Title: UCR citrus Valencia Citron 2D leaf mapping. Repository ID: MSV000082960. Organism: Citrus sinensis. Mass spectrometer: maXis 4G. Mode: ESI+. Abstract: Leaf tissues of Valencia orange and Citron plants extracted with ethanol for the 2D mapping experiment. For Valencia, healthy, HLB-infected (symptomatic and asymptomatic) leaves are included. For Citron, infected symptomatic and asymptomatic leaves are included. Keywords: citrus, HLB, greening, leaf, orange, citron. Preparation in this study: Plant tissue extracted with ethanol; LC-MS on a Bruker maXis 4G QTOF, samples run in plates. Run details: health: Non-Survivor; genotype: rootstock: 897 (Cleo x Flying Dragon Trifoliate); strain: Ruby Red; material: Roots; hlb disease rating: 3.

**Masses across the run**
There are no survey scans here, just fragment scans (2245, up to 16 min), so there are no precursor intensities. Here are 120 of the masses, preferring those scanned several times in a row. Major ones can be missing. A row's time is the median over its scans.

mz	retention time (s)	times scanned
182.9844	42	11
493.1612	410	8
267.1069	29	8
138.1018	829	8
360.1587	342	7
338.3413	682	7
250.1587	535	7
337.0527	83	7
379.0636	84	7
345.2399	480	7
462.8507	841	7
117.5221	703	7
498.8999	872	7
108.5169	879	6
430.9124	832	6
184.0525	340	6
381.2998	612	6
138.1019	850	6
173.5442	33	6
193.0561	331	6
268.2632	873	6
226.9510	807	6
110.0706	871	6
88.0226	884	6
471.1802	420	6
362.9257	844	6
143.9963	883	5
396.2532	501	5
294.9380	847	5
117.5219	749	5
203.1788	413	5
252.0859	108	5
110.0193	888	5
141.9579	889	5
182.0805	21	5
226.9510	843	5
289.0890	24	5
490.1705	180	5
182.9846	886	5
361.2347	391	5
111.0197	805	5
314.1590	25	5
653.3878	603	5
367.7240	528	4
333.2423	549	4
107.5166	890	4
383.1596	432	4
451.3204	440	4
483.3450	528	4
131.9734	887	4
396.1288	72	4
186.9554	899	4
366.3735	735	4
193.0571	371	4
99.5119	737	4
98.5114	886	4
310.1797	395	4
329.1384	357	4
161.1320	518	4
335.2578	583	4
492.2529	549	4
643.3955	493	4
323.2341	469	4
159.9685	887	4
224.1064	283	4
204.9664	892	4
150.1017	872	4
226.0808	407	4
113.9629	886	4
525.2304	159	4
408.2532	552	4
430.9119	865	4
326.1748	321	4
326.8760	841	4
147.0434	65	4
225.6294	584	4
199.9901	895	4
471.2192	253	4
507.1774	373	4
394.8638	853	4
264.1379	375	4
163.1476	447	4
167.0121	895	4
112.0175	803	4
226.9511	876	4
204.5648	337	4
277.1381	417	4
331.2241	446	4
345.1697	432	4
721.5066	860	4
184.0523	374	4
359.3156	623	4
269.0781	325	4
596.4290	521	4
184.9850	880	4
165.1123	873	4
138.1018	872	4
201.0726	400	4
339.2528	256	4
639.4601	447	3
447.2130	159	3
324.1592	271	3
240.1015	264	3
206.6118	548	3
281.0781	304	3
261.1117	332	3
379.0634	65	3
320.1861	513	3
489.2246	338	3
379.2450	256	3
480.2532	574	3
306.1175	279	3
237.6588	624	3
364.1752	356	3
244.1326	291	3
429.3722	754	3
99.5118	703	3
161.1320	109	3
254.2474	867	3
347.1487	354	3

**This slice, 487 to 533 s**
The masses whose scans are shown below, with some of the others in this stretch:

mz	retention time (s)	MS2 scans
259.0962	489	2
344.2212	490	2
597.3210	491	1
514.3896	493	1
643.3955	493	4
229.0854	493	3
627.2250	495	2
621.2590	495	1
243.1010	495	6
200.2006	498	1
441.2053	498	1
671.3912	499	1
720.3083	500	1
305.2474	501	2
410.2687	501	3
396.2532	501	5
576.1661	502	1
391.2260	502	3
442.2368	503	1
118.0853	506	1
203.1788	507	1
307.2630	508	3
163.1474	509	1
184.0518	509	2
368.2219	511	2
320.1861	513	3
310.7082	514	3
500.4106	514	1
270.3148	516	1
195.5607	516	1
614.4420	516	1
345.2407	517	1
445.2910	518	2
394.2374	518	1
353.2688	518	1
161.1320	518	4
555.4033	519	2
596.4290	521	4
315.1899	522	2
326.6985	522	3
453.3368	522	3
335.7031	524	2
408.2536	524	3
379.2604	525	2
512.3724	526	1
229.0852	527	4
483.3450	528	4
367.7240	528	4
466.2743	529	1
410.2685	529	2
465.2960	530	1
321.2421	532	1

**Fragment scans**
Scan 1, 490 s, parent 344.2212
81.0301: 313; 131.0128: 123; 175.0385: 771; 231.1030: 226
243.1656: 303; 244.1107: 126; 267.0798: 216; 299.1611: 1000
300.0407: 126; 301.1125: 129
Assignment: The ion is C21H30NO3+. This scan alone may not settle the call.
Fragment ions: m/z 175.0385 C10H7O3+; m/z 231.1030 C14H15O3+; m/z 299.1611 C19H23O3+

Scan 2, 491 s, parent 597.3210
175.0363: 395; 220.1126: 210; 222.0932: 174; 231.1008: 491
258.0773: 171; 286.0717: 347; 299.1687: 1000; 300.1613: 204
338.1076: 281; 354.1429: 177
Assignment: The ion is C38H45O6+. This scan alone may not settle the call. Much of the strong signal is not assigned to this ion.

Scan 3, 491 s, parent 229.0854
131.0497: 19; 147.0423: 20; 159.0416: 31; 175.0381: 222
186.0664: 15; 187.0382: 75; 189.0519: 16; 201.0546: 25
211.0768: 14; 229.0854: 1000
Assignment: The ion is C14H13O3+.
Fragment ions: m/z 131.0497 C9H7O+; m/z 147.0423 C9H7O2+; m/z 175.0381 C10H7O3+; m/z 187.0382 C11H7O3+; m/z 201.0546 C12H9O3+; m/z 229.0854 C14H13O3+ (precursor)

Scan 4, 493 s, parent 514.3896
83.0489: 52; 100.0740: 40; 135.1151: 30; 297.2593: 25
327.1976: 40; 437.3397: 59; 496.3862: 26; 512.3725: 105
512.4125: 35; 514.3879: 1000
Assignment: Tentative composition C32H52NO4+. This scan alone may not settle the call.

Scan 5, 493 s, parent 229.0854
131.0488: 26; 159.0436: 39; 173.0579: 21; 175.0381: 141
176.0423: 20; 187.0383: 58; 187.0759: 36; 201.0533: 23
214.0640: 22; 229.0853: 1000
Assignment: The ion is C14H13O3+. Likely class: Coumarins and derivatives.
Fragment ions: m/z 131.0488 C9H7O+; m/z 159.0436 C10H7O2+; m/z 173.0579 C11H9O2+; m/z 175.0381 C10H7O3+; m/z 187.0383 C11H7O3+; m/z 187.0759 C12H11O2+; m/z 201.0533 C12H9O3+; m/z 229.0853 C14H13O3+ (precursor)

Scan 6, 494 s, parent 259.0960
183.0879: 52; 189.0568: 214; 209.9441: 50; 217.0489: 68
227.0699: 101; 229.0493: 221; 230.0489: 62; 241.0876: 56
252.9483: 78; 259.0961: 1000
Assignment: The ion is C15H15O4+.

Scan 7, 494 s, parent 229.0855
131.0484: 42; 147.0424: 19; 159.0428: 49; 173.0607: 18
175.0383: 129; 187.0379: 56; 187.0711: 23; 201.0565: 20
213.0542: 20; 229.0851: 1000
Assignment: The ion is C14H13O3+.
Fragment ions: m/z 131.0484 C9H7O+; m/z 147.0424 C9H7O2+; m/z 159.0428 C10H7O2+; m/z 173.0607 C11H9O2+; m/z 175.0383 C10H7O3+; m/z 187.0379 C11H7O3+; m/z 213.0542 C13H9O3+; m/z 229.0851 C14H13O3+ (precursor)

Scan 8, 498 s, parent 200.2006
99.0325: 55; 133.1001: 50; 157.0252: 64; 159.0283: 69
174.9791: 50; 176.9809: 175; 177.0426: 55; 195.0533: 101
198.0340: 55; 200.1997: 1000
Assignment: Tentative composition C12H26NO+. This scan alone may not settle the call.

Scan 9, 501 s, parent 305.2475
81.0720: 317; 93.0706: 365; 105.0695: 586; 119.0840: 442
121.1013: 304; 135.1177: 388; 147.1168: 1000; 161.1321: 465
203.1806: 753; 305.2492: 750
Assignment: The ion is C20H33O2+.
Fragment ions: m/z 93.0706 C7H9+; m/z 105.0695 C8H9+; m/z 119.0840 C9H11+; m/z 121.1013 C9H13+; m/z 135.1177 C10H15+; m/z 147.1168 C11H15+; m/z 161.1321 C12H17+; m/z 203.1806 C15H23+; m/z 305.2492 C20H33O2+ (precursor)

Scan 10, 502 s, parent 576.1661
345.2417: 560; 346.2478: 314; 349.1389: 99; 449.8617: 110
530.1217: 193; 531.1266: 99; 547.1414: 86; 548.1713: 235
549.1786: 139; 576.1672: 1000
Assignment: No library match. No confident formula. Mass differences fit CO to 548.1713, C2H6O to 530.1217.

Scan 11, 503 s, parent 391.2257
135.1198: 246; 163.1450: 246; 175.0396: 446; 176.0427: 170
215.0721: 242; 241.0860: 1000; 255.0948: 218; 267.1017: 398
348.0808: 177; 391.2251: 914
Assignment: Tentative composition C26H31O3+. This scan alone may not settle the call.

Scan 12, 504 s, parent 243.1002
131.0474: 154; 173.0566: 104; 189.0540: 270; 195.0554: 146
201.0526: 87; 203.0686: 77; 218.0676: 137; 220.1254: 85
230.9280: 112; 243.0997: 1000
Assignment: Tentative composition C15H15O3+.

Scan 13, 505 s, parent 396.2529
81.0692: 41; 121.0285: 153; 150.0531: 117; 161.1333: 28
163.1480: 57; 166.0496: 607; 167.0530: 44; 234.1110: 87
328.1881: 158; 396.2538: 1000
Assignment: Tentative composition C25H34NO3+.
Fragment ions: m/z 81.0692 C6H9+; m/z 121.0285 C7H5O2+; m/z 150.0531 C8H8NO2+; m/z 161.1333 C12H17+; m/z 163.1480 C12H19+; m/z 166.0496 C8H8NO3+; m/z 234.1110 C13H16NO3+; m/z 328.1881 C20H26NO3+; m/z 396.2538 C25H34NO3+ (precursor)

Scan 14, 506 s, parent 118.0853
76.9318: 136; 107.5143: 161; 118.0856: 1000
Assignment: Tentative composition C5H12NO2+. This scan alone may not settle the call.

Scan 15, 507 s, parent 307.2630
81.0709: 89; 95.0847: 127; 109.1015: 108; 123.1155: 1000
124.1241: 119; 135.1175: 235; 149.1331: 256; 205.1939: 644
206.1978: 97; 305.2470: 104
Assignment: The ion is C20H35O2+.
Fragment ions: m/z 81.0709 C6H9+; m/z 95.0847 C7H11+; m/z 109.1015 C8H13+; m/z 123.1155 C9H15+; m/z 135.1175 C10H15+; m/z 149.1331 C11H17+; m/z 205.1939 C15H25+

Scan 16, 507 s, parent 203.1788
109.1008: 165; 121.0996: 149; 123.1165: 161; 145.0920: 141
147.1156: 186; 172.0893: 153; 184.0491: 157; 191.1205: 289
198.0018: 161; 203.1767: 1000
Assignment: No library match. No confident formula. Mass differences fit C4H8 to 147.1156. Small ions: 123.1165 C9H15+, 109.1008 C8H13+.

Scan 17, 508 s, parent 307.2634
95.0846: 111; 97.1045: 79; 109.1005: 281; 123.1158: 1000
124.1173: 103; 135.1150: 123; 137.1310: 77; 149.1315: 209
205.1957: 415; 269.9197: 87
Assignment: The ion is C20H35O2+.
Fragment ions: m/z 95.0846 C7H11+; m/z 109.1005 C8H13+; m/z 123.1158 C9H15+; m/z 135.1150 C10H15+; m/z 137.1310 C10H17+; m/z 149.1315 C11H17+; m/z 205.1957 C15H25+

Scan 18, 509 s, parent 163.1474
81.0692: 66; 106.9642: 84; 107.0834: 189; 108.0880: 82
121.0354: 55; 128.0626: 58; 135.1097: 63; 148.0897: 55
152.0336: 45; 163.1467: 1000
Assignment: The ion is C12H19+. This scan alone may not settle the call.

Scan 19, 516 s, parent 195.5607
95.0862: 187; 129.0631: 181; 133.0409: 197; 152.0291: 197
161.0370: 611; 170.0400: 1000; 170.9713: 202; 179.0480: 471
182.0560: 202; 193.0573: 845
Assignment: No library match. No confident formula.

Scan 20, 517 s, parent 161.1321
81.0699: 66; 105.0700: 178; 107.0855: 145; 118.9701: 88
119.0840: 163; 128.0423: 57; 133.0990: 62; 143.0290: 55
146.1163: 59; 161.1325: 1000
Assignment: The ion is C12H17+.
Fragment ions: m/z 81.0699 C6H9+; m/z 105.0700 C8H9+; m/z 107.0855 C8H11+; m/z 119.0840 C9H11+; m/z 161.1325 C12H17+ (precursor)

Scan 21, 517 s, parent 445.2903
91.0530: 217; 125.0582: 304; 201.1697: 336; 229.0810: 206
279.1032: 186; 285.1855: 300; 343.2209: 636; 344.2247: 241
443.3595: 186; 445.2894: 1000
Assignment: The ion is C25H42NaO5+. This scan alone may not settle the call.

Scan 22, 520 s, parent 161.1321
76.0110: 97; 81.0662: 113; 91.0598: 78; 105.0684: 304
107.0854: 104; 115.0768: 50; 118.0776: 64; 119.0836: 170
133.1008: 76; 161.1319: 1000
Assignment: The ion is C12H17+.
Fragment ions: m/z 105.0684 C8H9+; m/z 107.0854 C8H11+; m/z 133.1008 C10H13+; m/z 161.1319 C12H17+ (precursor)

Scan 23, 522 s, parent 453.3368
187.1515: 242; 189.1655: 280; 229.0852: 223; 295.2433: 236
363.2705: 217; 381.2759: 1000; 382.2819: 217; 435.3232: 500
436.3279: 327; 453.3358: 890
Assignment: The ion is C30H45O3+.
Fragment ions: m/z 229.0852 C14H13O3+; m/z 295.2433 C22H31+; m/z 381.2759 C26H37O2+; m/z 435.3232 C30H43O2+; m/z 453.3358 C30H45O3+ (precursor)

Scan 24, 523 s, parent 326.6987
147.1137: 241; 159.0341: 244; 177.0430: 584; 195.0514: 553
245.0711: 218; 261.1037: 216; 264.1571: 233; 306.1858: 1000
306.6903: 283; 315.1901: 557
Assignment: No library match. No confident formula. Mass differences fit HF to 306.6903.

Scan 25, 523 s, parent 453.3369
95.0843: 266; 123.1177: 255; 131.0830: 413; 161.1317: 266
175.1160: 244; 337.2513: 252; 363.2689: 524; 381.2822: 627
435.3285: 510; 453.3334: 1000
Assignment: Tentative composition C30H45O3+.

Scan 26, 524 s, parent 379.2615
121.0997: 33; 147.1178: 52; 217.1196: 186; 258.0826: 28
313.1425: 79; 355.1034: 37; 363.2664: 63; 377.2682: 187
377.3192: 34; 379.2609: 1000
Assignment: Tentative composition C24H36NaO2+. This ion alone may not settle the call.

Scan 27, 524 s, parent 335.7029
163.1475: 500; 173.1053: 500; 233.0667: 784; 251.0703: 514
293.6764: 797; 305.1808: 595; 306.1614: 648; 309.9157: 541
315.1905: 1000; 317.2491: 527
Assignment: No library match. No confident formula.

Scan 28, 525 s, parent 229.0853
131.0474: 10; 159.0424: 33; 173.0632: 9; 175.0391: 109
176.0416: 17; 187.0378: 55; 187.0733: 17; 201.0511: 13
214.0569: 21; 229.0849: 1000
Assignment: The ion is C14H13O3+.
Fragment ions: m/z 131.0474 C9H7O+; m/z 159.0424 C10H7O2+; m/z 175.0391 C10H7O3+; m/z 187.0378 C11H7O3+; m/z 187.0733 C12H11O2+; m/z 229.0849 C14H13O3+ (precursor)

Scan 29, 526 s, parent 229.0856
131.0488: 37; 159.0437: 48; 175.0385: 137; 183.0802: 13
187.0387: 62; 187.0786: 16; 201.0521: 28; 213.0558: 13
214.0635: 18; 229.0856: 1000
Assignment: The ion is C14H13O3+.
Fragment ions: m/z 131.0488 C9H7O+; m/z 159.0437 C10H7O2+; m/z 175.0385 C10H7O3+; m/z 183.0802 C13H11O+; m/z 187.0387 C11H7O3+; m/z 201.0521 C12H9O3+; m/z 213.0558 C13H9O3+; m/z 229.0856 C14H13O3+ (precursor)

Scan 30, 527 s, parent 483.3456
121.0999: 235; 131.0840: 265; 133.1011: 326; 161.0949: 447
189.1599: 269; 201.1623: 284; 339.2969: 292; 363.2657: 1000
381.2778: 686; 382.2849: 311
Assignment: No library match. No confident formula. Small ions: 133.1011 C10H13+.

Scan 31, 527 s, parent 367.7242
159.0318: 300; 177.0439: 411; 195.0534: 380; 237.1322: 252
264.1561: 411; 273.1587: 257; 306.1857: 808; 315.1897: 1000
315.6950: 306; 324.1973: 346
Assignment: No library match. No confident formula.

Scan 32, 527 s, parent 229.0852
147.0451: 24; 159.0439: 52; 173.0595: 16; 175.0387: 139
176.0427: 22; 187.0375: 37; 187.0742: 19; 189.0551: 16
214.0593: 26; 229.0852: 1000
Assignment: The ion is C14H13O3+. Likely class: Coumarins and derivatives.
Fragment ions: m/z 159.0439 C10H7O2+; m/z 173.0595 C11H9O2+; m/z 175.0387 C10H7O3+; m/z 187.0375 C11H7O3+; m/z 187.0742 C12H11O2+; m/z 189.0551 C11H9O3+; m/z 229.0852 C14H13O3+ (precursor)

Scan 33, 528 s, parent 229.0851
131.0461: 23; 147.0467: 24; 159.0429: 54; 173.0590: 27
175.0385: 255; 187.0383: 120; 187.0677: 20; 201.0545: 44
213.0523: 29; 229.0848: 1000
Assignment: Ion C14H13O3+, likely [M+H]+ of C14H12O3; structure open.
Fragment ions: m/z 159.0429 C10H7O2+; m/z 173.0590 C11H9O2+; m/z 175.0385 C10H7O3+; m/z 187.0383 C11H7O3+; m/z 201.0545 C12H9O3+; m/z 213.0523 C13H9O3+; m/z 229.0848 C14H13O3+ (precursor)
Possible structures for C14H12O3 [M+H]+ (probability): Seselin, CC1(C)C=Cc2c(ccc3ccc(=O)oc23)O1 0.09; Xanthyletin, CC1(C)C=Cc2cc3ccc(=O)oc3cc2O1 0.09; other 0.82

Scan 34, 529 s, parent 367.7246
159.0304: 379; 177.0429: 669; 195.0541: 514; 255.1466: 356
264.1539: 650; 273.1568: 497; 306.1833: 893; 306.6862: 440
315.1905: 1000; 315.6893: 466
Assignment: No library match. No confident formula.

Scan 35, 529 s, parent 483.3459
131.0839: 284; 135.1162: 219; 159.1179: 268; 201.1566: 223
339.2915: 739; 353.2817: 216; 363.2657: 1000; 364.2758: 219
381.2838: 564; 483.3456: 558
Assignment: Tentative composition C31H47O4+.
Fragment ions: m/z 131.0839 C10H11+; m/z 135.1162 C10H15+; m/z 339.2915 C21H39O3+; m/z 353.2817 C25H37O+; m/z 363.2657 C26H35O+; m/z 483.3456 C31H47O4+ (precursor)

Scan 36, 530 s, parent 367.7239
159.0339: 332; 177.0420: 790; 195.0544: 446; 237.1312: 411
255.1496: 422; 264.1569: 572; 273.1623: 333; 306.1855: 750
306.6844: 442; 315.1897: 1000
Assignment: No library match. No confident formula.

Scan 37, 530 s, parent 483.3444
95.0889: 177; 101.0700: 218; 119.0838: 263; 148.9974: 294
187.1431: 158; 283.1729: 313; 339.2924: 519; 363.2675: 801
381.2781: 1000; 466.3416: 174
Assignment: Tentative composition C31H47O4+. This scan alone may not settle the call.

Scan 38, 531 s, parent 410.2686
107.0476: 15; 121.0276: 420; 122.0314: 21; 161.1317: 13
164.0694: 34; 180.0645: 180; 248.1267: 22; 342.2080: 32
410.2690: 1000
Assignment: Tentative composition C26H36NO3+.
Fragment ions: m/z 121.0276 C7H5O2+; m/z 164.0694 C9H10NO2+; m/z 180.0645 C9H10NO3+; m/z 248.1267 C14H18NO3+; m/z 342.2080 C21H28NO3+; m/z 410.2690 C26H36NO3+ (precursor)

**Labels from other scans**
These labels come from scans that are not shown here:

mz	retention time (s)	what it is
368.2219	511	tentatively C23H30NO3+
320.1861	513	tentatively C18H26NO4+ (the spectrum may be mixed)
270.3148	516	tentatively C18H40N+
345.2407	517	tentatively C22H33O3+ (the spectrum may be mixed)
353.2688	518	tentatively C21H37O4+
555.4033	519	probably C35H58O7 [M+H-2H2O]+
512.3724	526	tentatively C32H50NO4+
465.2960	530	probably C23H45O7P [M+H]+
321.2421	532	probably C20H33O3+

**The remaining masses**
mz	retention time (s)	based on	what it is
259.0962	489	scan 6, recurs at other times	probably C15H15O4+ (perhaps background, or a peak's tail)
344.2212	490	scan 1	probably C21H30NO3+
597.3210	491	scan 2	probably C38H45O6+ (the spectrum may be mixed)
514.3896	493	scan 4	tentatively C32H52NO4+
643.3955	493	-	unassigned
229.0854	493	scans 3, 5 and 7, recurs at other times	C14H13O3+ (perhaps background, or a peak's tail)
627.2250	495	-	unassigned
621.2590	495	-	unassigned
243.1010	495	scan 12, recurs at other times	tentatively C15H15O3+ (perhaps background, or a peak's tail)
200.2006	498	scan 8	tentatively C12H26NO+
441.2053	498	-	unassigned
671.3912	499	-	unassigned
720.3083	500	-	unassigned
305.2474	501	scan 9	C20H33O2+
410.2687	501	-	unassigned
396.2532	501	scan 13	tentatively C25H34NO3+
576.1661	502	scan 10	unassigned
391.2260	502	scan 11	tentatively C26H31O3+
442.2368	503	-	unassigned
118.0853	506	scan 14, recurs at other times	tentatively C5H12NO2+ (perhaps background, or a peak's tail)
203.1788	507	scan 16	unassigned
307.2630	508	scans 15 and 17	C20H35O2+
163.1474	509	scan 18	probably C12H19+
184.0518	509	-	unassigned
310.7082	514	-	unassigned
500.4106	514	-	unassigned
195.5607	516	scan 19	unassigned
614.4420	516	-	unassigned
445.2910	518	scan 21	probably C25H42NaO5+
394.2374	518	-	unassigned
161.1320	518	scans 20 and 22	C12H17+
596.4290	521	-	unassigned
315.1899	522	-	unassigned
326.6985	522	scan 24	unassigned
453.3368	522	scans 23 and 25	C30H45O3+
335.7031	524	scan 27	unassigned
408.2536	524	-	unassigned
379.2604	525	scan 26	tentatively C24H36NaO2+
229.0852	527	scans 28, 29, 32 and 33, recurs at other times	probably C14H12O3 [M+H]+ (perhaps background, or a peak's tail)
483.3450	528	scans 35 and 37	tentatively C31H47O4+
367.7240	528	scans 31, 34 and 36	unassigned
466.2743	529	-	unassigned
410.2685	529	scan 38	tentatively C26H36NO3+